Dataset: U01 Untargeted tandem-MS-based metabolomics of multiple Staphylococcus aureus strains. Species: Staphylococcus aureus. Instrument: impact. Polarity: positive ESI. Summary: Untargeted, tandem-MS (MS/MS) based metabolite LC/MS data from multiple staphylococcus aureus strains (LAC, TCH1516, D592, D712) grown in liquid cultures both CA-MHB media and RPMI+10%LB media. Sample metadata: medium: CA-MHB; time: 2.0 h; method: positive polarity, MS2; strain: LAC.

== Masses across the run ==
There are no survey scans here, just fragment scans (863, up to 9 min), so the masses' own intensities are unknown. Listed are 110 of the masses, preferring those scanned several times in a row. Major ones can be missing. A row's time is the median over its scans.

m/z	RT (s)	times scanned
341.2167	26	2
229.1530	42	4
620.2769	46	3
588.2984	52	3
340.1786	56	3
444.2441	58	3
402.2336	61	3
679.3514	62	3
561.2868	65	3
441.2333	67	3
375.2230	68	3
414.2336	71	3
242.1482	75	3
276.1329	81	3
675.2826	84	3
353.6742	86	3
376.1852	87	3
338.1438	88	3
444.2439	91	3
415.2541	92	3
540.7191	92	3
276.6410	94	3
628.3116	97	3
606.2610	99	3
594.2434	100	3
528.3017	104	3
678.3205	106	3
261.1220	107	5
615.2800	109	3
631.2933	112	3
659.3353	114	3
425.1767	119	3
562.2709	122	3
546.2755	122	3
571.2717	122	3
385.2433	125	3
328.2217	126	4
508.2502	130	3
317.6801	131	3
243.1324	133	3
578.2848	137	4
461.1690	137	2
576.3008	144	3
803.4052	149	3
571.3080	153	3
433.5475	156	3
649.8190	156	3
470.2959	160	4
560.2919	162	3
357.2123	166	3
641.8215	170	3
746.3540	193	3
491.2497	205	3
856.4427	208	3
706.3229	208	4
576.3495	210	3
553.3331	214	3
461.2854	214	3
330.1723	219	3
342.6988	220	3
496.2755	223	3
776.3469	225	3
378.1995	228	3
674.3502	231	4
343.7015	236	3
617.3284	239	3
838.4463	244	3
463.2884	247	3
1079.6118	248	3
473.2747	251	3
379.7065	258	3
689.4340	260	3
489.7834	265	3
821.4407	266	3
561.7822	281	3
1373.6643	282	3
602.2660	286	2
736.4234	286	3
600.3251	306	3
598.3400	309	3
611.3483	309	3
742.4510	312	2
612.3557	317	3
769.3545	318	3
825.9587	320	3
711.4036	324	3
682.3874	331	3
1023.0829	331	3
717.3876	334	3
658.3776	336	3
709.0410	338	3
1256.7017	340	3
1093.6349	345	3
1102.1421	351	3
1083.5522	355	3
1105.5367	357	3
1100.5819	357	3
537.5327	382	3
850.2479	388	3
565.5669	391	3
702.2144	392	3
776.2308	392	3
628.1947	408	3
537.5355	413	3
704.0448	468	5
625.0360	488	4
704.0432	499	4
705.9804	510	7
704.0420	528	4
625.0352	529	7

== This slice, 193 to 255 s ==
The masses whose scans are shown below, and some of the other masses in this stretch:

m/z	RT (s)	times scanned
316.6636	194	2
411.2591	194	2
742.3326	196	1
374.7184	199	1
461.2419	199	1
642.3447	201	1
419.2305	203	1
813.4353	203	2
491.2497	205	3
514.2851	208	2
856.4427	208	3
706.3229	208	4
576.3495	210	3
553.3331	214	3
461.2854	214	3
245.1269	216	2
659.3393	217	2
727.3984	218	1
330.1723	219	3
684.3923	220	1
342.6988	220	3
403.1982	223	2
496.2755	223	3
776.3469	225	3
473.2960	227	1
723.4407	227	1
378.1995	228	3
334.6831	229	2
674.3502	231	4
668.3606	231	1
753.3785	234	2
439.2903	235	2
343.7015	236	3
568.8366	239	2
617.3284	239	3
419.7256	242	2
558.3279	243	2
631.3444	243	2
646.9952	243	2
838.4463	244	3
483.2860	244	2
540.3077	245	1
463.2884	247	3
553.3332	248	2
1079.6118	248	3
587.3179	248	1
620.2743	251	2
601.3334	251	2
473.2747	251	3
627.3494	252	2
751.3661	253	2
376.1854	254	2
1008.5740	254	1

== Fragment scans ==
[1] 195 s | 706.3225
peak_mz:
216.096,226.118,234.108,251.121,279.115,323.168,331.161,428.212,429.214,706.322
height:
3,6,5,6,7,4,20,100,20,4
Ion C32H48N7O9S+, likely [M+H]+ of C32H47N7O9S; structure open. Likely class: Polypeptides.
Structure candidates for C32H47N7O9S [M+H]+, most likely first:
CSCCC(N)C(=O)NC(Cc1ccccc1)C(=O)N1CCCC1C(=O)N1CCCC1C(=O)NC(CCC(N)=O)C(=O)NC(CO)C(=O)O (in silico), p=21%
other, p=79%
Peak assignments:
226.118 C10H16N3O3+
706.322 C32H48N7O9S+ precursor

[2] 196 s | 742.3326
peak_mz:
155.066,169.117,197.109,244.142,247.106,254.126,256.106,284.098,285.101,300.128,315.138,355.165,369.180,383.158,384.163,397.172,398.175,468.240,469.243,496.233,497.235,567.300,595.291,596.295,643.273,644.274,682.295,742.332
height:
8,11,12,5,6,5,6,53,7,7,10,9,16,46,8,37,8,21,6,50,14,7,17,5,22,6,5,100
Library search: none. Ranked ion formulas (unconfirmed): C41H48N3O10+, score 0.21.

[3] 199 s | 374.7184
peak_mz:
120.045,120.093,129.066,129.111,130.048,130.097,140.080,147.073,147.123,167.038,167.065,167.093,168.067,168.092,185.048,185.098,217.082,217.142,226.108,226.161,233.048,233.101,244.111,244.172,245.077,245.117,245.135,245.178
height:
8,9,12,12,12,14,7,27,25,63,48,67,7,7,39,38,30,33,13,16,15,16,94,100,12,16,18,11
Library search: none. No confident formula. Fragments with one fitting formula: 147.123 C5H15N4O+, 129.111 C5H13N4+.

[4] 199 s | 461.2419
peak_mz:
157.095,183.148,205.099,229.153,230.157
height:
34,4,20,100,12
Composition C20H37N4O6S+; not identified further.
Peak assignments:
157.095 C7H13N2O2+
183.148 C10H19N2O+
229.153 C11H21N2O3+

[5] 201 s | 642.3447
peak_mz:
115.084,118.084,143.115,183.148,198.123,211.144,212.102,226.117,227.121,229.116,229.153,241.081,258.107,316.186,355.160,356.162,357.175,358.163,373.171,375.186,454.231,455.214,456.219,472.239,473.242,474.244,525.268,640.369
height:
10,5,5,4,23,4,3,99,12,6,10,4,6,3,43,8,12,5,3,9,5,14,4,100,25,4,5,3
Ion C28H48N7O10+, likely [M+H]+ of C28H47N7O10; structure open.
Peak assignments:
198.123 C9H16N3O2+
226.117 C10H16N3O3+
229.116 C10H17N2O4+
229.153 C11H21N2O3+
375.186 C15H27N4O7+

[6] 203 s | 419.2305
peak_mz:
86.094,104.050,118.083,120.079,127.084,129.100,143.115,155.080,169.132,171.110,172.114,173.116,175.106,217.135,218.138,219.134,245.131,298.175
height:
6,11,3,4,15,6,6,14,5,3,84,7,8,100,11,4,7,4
Ion C18H35N4O5S+, likely [M+H]+ of C18H34N4O5S; structure open. Likely class: Polypeptides.
Structure candidates for C18H34N4O5S [M+H]+, most likely first:
CSCCC(N)C(=O)NC(CC(C)C)C(=O)NCC(=O)NC(C(=O)O)C(C)C (in silico), p=7%
CCC(C)C(NC(=O)C(N)CCSC)C(=O)NCC(=O)NC(C(=O)O)C(C)C (in silico), p=5%
other, p=88%
Peak assignments:
104.050 C7H6N+
120.079 C8H10N+
155.080 C7H11N2O2+
169.132 C9H17N2O+
172.114 C9H18NS+
175.106 C7H15N2O3+
217.135 C10H21N2OS+
245.131 C11H21N2O2S+

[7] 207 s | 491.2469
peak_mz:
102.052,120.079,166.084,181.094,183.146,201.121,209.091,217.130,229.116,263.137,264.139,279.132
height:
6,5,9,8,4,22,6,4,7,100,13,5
Ion C24H35N4O7+, likely [M+H]+ of C24H34N4O7; structure open. Likely class: Carboxylic acids and derivatives.
Structure candidates for C24H34N4O7 [M+H]+, most likely first:
CCC(C)C(NC(=O)C(N)CC(=O)O)C(=O)N1CCCC1C(=O)NC(Cc1ccccc1)C(=O)O, p=14%
CC(C)C(NC(=O)C(N)CCC(=O)O)C(=O)N1CCCC1C(=O)NC(Cc1ccccc1)C(=O)O (in silico), p=12%
other, p=74%
Peak assignments:
120.079 C8H10N+
201.121 C9H17N2O3+
209.091 C10H13N2O3+
229.116 C10H17N2O4+
263.137 C14H19N2O3+
279.132 C14H19N2O4+

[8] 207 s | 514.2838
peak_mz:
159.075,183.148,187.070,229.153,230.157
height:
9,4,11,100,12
Composition C23H40N5O8+; not identified further.
Peak assignments:
159.075 C6H11N2O3+
183.148 C10H19N2O+
187.070 C7H11N2O4+
229.153 C11H21N2O3+

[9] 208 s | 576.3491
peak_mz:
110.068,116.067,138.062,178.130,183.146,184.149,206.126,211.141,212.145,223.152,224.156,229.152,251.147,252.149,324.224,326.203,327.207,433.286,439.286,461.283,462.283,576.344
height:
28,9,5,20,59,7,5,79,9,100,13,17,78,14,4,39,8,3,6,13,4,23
Ion C28H46N7O6+, likely [M+H]+ of C28H45N7O6; structure open. Likely class: Polypeptides.
Structure candidates for C28H45N7O6 [M+H]+, most likely first:
CC(C)CC(NC(=O)C1CCCN1C(=O)C(CC(C)C)NC(=O)C(N)Cc1cnc[nH]1)C(=O)N1CCCC1C(=O)O, p=13%
CCC(C)C(NC(=O)C1CCCN1C(=O)C(NC(=O)C(N)Cc1cnc[nH]1)C(C)CC)C(=O)N1CCCC1C(=O)O (in silico), p=4%
CCC(C)C(NC(=O)C(N)Cc1cnc[nH]1)C(=O)N1CCCC1C(=O)NC(CC(C)C)C(=O)N1CCCC1C(=O)O (in silico), p=3%
other, p=80%
Peak assignments:
439.286 C22H39N4O5+
461.283 C23H37N6O4+
576.344 C28H46N7O6+ precursor

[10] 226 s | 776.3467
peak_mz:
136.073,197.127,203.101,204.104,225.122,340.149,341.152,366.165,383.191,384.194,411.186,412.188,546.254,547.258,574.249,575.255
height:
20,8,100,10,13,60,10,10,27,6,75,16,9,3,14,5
Ion C35H50N7O13+, likely [M+H]+ of C35H49N7O13; structure open. Likely class: Polypeptides.
Structure candidates for C35H49N7O13 [M+H]+, most likely first:
CC(C)CC(NC(=O)C1CCC(=O)N1)C(=O)NC(CC(=O)O)C(=O)NC(C)C(=O)NC(Cc1ccc(O)cc1)C(=O)N1CCCC1C(=O)NC(CO)C(=O)O (in silico), p=10%
other, p=90%
Peak assignments:
197.127 C10H17N2O2+
203.101 C8H15N2O4+
225.122 C11H17N2O3+

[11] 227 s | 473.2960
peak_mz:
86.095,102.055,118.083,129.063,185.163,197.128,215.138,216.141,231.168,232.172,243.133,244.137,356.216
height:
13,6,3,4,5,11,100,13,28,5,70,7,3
Ion C22H41N4O7+, likely [M+H]+ of C22H40N4O7; structure open.
Peak assignments:
102.055 C4H8NO2+
185.163 C10H21N2O+
197.128 C10H17N2O2+
215.138 C10H19N2O3+
231.168 C11H23N2O3+
243.133 C11H19N2O4+

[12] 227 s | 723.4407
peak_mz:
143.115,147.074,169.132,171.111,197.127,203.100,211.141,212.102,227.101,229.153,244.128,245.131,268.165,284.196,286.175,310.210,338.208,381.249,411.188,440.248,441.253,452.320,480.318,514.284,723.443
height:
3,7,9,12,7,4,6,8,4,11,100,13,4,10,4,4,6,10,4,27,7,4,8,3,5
Ion C34H59N8O9+, likely [M+H]+ of C34H58N8O9; structure open.
Peak assignments:
169.132 C9H17N2O+
171.111 C8H15N2O2+
197.127 C10H17N2O2+
212.102 C9H14N3O3+
229.153 C11H21N2O3+
284.196 C14H26N3O3+
411.188 C18H27N4O7+
723.443 C34H59N8O9+ precursor

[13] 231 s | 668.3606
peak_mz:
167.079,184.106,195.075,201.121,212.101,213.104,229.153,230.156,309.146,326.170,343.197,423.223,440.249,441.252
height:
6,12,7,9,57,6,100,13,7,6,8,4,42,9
Ion C30H50N7O10+, likely [M+H]+ of C30H49N7O10; structure open. Likely class: Peptidomimetics.
Peak assignments:
184.106 C8H14N3O2+
195.075 C9H11N2O3+
201.121 C9H17N2O3+
212.101 C9H14N3O3+
229.153 C11H21N2O3+

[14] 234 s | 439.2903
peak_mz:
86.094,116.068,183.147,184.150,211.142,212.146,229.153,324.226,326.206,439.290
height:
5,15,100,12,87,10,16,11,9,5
Ion C22H39N4O5+, likely [M+H]+ of C22H38N4O5; structure open. Likely class: Polypeptides.
Structure candidates for C22H38N4O5 [M+H]+, most likely first:
CC(C)CC(N)C(=O)N1CCCC1C(=O)NC(CC(C)C)C(=O)N1CCCC1C(=O)O (in silico), p=7%
CCC(C)C(N)C(=O)N1CCCC1C(=O)NC(CC(C)C)C(=O)N1CCCC1C(=O)O (in silico), p=4%
CCC(C)C(NC(=O)C1CCCN1C(=O)C(N)CC(C)C)C(=O)N1CCCC1C(=O)O (in silico), p=3%
other, p=86%
Peak assignments:
183.147 C10H19N2O+
211.142 C11H19N2O2+
229.153 C11H21N2O3+
324.226 C17H30N3O3+
326.206 C16H28N3O4+
439.290 C22H39N4O5+ precursor

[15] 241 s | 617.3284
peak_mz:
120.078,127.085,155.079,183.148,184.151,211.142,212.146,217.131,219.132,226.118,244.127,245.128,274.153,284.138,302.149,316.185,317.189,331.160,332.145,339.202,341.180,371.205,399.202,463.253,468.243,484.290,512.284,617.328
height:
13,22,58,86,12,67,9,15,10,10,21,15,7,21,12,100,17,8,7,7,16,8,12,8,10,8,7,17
Ion C30H45N6O8+, likely [M+H]+ of C30H44N6O8; structure open.
Structure candidates for C30H44N6O8 [M+H]+, most likely first:
CC(C)CC(NC(=O)C1CCCN1C(=O)C(Cc1ccccc1)NC(=O)C1CCCN1C(=O)CN)C(=O)NC(CO)C(=O)O (in silico), p=8%
CCC(C)C(NC(=O)C1CCCN1C(=O)C(Cc1ccccc1)NC(=O)C1CCCN1C(=O)CN)C(=O)NC(CO)C(=O)O (in silico), p=8%
other, p=84%
Peak assignments:
183.148 C10H19N2O+
211.142 C11H19N2O2+
219.132 C9H19N2O4+
226.118 C10H16N3O3+
244.127 C10H18N3O4+
245.128 C14H17N2O2+
274.153 C15H20N3O2+
284.138 C16H18N3O2+
302.149 C16H20N3O3+
316.185 C14H26N3O5+
331.160 C13H23N4O6+
341.180 C15H25N4O5+
512.284 C27H38N5O5+
617.328 C30H45N6O8+ precursor

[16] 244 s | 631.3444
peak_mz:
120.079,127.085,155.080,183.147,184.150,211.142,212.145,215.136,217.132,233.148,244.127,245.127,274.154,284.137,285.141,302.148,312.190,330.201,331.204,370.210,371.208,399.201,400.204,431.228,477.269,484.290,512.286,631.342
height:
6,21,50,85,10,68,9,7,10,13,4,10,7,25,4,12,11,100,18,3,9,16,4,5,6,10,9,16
Ion C31H47N6O8+, likely [M+H]+ of C31H46N6O8; structure open. Likely class: Polypeptides.
Peak assignments:
120.079 C8H10N+
155.080 C7H11N2O2+
211.142 C11H19N2O2+
217.132 C13H17N2O+
244.127 C10H18N3O4+
245.127 C14H17N2O2+
274.154 C15H20N3O2+
284.137 C16H18N3O2+
302.148 C16H20N3O3+
312.190 C15H26N3O4+
330.201 C15H28N3O5+
371.208 C20H27N4O3+
431.228 C22H31N4O5+
512.286 C27H38N5O5+
631.342 C31H47N6O8+ precursor

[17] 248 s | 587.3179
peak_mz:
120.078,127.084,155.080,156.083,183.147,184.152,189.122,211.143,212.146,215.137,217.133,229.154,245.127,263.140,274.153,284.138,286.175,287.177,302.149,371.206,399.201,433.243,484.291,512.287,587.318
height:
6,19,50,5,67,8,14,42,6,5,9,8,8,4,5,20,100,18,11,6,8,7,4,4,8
Ion C29H43N6O7+, likely [M+H]+ of C29H42N6O7; structure open. Likely class: Polypeptides.
Structure candidates for C29H42N6O7 [M+H]+, most likely first:
CC(C)CC(NC(=O)C1CCCN1C(=O)C(Cc1ccccc1)NC(=O)C1CCCN1C(=O)CN)C(=O)NCC(=O)O (in silico), p=13%
CCC(C)C(NC(=O)C1CCCN1C(=O)C(Cc1ccccc1)NC(=O)C1CCCN1C(=O)CN)C(=O)NCC(=O)O (in silico), p=6%
other, p=81%
Peak assignments:
183.147 C10H19N2O+
189.122 C8H17N2O3+
211.143 C11H19N2O2+
215.137 C10H19N2O3+
217.133 C13H17N2O+
229.154 C11H21N2O3+
245.127 C14H17N2O2+
274.153 C15H20N3O2+
284.138 C16H18N3O2+
286.175 C13H24N3O4+
302.149 C16H20N3O3+
399.201 C21H27N4O4+
484.291 C26H38N5O4+
512.287 C27H38N5O5+ (loss of C2H5NO2)
587.318 C29H43N6O7+ precursor

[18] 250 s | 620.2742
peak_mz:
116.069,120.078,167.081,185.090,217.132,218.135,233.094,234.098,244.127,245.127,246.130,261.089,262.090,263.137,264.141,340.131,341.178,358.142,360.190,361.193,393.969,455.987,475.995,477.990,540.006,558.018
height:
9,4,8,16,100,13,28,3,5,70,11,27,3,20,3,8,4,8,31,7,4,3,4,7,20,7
Ion C29H42N5O8S+, likely [M+H]+ of C29H41N5O8S; structure open. Likely class: Polypeptides.
Structure candidates for C29H41N5O8S [M+H]+, most likely first:
CSCCC(NC(=O)C(N)CCC(=O)O)C(=O)N1CCCC1C(=O)NC(Cc1ccccc1)C(=O)N1CCCC1C(=O)O (in silico), p=23%
other, p=77%
Peak assignments:
167.081 C8H11N2O2+
185.090 C8H13N2O3+
217.132 C13H17N2O+
244.127 C10H18N3O4+
245.127 C14H17N2O2+
263.137 C14H19N2O3+
358.142 C15H24N3O5S+

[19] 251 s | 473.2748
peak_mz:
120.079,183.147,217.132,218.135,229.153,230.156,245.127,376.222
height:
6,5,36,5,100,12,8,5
Ion C25H37N4O5+, likely [M+H]+ of C25H36N4O5; structure open. Likely class: Polypeptides.
Structure candidates for C25H36N4O5 [M+H]+, most likely first:
CCC(C)C(NC(=O)C1CCCN1C(=O)C(Cc1ccccc1)NC(=O)C1CCCN1)C(=O)O (in silico), p=19%
CC(C)CC(NC(=O)C1CCCN1C(=O)C(Cc1ccccc1)NC(=O)C1CCCN1)C(=O)O (in silico), p=3%
other, p=78%
Peak assignments:
183.147 C10H19N2O+
217.132 C13H17N2O+
229.153 C11H21N2O3+
245.127 C14H17N2O2+
376.222 C20H30N3O4+ (loss of C5H7NO)

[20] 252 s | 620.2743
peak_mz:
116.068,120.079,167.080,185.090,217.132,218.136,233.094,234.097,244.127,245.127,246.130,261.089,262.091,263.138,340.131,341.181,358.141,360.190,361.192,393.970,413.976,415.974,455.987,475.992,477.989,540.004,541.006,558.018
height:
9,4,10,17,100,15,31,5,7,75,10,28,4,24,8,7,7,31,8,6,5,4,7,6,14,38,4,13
Ion C29H42N5O8S+, likely [M+H]+ of C29H41N5O8S; structure open.
Structure candidates for C29H41N5O8S [M+H]+, most likely first:
CSCCC(NC(=O)C(N)CCC(=O)O)C(=O)N1CCCC1C(=O)NC(Cc1ccccc1)C(=O)N1CCCC1C(=O)O (in silico), p=23%
other, p=77%
Peak assignments:
120.079 C8H10N+
167.080 C8H11N2O2+
185.090 C8H13N2O3+
217.132 C13H17N2O+
244.127 C10H18N3O4+
245.127 C14H17N2O2+
263.138 C14H19N2O3+

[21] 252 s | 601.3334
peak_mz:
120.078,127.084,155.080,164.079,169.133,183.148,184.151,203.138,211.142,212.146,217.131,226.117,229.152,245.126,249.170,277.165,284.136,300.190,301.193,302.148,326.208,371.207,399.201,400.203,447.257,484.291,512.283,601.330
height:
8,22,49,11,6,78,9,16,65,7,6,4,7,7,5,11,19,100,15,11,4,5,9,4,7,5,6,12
Ion C30H45N6O7+, likely [M+H]+ of C30H44N6O7; structure open. Likely class: Polypeptides.
Structure candidates for C30H44N6O7 [M+H]+, most likely first:
CC(C)CC(NC(=O)C1CCCN1C(=O)C(Cc1ccccc1)NC(=O)C1CCCN1C(=O)CN)C(=O)NC(C)C(=O)O (in silico), p=8%
CCC(C)C(NC(=O)C1CCCN1C(=O)C(Cc1ccccc1)NC(=O)C1CCCN1C(=O)CN)C(=O)NC(C)C(=O)O (in silico), p=4%
other, p=88%
Peak assignments:
155.080 C7H11N2O2+
169.133 C9H17N2O+
183.148 C10H19N2O+
203.138 C9H19N2O3+
211.142 C11H19N2O2+
217.131 C13H17N2O+
229.152 C11H21N2O3+
300.190 C14H26N3O4+
302.148 C16H20N3O3+
399.201 C21H27N4O4+
484.291 C26H38N5O4+
512.283 C27H38N5O5+ (loss of C3H7NO2)
601.330 C30H45N6O7+ precursor

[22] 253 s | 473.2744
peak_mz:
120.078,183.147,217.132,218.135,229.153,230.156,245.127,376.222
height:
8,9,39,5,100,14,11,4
Ion C25H37N4O5+, likely [M+H]+ of C25H36N4O5; structure open. Likely class: Polypeptides.
Structure candidates for C25H36N4O5 [M+H]+, most likely first:
CCC(C)C(NC(=O)C1CCCN1C(=O)C(Cc1ccccc1)NC(=O)C1CCCN1)C(=O)O (in silico), p=19%
CC(C)CC(NC(=O)C1CCCN1C(=O)C(Cc1ccccc1)NC(=O)C1CCCN1)C(=O)O (in silico), p=3%
other, p=78%
Peak assignments:
183.147 C10H19N2O+
217.132 C13H17N2O+
229.153 C11H21N2O3+
245.127 C14H17N2O2+
376.222 C20H30N3O4+ (loss of C5H7NO)

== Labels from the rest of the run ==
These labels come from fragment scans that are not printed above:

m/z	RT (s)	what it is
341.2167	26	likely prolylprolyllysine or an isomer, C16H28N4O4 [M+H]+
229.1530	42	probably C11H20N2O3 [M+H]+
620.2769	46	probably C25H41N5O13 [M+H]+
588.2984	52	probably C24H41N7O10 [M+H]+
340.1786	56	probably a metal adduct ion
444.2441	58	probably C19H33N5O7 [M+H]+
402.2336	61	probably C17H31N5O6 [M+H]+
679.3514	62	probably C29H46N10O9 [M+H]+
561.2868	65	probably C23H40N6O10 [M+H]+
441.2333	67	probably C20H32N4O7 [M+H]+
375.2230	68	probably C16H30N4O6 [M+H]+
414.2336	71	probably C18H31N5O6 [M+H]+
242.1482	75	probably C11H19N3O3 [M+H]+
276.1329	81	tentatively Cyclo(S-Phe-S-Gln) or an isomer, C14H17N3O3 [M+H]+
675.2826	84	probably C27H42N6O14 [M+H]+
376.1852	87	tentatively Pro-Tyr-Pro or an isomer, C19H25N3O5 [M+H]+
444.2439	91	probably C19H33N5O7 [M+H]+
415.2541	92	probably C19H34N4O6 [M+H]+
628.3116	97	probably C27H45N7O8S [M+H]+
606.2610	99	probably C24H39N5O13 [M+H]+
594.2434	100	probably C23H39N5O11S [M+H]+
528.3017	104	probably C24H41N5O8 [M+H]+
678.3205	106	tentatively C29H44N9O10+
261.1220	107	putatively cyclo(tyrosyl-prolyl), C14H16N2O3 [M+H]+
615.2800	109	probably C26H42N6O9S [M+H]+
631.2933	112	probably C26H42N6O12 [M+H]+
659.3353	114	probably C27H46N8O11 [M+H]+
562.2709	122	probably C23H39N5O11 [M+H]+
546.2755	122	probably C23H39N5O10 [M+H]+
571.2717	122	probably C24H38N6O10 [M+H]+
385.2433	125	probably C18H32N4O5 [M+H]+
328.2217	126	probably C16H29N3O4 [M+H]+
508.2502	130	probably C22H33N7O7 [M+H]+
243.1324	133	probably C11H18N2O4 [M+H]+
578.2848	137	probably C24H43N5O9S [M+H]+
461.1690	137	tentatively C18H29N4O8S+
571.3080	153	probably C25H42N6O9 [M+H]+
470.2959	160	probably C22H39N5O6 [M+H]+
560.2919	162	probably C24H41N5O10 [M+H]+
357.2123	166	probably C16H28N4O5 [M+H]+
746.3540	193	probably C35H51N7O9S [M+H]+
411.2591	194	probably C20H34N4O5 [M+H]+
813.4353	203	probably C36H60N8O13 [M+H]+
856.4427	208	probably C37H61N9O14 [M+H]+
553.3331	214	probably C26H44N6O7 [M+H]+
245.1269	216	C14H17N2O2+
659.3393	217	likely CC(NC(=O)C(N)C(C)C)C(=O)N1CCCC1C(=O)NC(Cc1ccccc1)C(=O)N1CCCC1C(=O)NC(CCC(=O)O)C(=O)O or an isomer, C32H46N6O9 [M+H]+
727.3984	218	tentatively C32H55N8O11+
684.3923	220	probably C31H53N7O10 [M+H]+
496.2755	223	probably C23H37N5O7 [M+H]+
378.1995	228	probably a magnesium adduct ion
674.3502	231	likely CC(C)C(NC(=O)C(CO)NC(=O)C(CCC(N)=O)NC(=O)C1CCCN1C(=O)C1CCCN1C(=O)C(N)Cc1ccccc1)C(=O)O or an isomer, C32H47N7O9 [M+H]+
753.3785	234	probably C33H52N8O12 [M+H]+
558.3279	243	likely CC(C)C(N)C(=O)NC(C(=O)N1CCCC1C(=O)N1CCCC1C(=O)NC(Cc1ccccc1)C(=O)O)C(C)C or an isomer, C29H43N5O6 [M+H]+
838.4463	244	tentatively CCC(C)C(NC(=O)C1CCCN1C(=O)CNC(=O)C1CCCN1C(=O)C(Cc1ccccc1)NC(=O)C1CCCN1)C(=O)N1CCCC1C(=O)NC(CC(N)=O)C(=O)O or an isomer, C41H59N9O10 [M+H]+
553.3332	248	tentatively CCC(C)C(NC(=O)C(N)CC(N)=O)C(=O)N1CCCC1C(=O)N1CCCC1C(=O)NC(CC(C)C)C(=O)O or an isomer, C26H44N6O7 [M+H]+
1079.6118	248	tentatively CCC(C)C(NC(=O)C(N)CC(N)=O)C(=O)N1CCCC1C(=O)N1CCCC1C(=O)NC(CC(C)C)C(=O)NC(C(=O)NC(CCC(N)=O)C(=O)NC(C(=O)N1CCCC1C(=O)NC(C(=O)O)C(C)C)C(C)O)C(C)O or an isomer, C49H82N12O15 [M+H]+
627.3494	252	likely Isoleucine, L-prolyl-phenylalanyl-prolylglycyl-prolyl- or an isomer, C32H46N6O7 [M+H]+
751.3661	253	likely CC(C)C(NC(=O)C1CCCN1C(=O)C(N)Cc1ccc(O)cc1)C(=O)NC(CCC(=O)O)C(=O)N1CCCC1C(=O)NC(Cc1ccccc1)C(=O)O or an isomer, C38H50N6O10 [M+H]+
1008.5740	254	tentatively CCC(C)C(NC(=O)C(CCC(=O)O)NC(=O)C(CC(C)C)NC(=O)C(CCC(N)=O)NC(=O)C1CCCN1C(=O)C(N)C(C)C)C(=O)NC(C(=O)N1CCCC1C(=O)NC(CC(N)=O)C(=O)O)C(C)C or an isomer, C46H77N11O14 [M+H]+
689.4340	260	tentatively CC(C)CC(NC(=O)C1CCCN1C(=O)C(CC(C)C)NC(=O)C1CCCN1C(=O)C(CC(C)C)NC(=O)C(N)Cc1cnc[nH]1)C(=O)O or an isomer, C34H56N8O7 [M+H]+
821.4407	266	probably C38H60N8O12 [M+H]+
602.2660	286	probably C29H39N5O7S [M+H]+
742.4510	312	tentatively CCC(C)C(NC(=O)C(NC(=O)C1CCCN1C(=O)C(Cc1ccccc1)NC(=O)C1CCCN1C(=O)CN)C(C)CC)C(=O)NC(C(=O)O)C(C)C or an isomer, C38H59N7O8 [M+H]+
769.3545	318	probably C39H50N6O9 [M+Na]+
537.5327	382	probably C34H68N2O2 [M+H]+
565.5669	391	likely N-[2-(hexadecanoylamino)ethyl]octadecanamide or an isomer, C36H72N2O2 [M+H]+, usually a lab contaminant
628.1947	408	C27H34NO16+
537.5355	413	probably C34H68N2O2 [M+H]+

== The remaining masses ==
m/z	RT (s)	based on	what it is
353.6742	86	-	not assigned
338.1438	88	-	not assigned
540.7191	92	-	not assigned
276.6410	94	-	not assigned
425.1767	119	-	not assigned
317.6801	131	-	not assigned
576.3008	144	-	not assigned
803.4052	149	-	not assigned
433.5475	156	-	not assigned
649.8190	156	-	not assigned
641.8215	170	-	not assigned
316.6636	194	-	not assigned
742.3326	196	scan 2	not assigned
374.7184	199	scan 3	not assigned
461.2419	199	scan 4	C20H37N4O6S+
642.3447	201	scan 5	probably C28H47N7O10 [M+H]+
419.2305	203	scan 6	probably C18H34N4O5S [M+H]+
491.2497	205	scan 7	probably C24H34N4O7 [M+H]+
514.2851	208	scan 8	C23H40N5O8+
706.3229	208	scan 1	probably C32H47N7O9S [M+H]+
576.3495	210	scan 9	probably C28H45N7O6 [M+H]+
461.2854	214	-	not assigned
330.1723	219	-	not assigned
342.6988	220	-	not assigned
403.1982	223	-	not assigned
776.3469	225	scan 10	probably C35H49N7O13 [M+H]+
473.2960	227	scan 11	probably C22H40N4O7 [M+H]+
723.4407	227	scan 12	probably C34H58N8O9 [M+H]+
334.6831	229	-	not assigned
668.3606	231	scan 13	probably C30H49N7O10 [M+H]+
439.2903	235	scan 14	probably C22H38N4O5 [M+H]+
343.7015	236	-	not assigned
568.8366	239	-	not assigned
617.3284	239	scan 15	probably C30H44N6O8 [M+H]+
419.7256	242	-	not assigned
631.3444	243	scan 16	probably C31H46N6O8 [M+H]+
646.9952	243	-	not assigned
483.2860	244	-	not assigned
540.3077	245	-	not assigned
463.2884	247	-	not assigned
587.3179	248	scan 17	probably C29H42N6O7 [M+H]+
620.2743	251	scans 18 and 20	probably C29H41N5O8S [M+H]+
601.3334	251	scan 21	probably C30H44N6O7 [M+H]+
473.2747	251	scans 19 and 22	probably C25H36N4O5 [M+H]+
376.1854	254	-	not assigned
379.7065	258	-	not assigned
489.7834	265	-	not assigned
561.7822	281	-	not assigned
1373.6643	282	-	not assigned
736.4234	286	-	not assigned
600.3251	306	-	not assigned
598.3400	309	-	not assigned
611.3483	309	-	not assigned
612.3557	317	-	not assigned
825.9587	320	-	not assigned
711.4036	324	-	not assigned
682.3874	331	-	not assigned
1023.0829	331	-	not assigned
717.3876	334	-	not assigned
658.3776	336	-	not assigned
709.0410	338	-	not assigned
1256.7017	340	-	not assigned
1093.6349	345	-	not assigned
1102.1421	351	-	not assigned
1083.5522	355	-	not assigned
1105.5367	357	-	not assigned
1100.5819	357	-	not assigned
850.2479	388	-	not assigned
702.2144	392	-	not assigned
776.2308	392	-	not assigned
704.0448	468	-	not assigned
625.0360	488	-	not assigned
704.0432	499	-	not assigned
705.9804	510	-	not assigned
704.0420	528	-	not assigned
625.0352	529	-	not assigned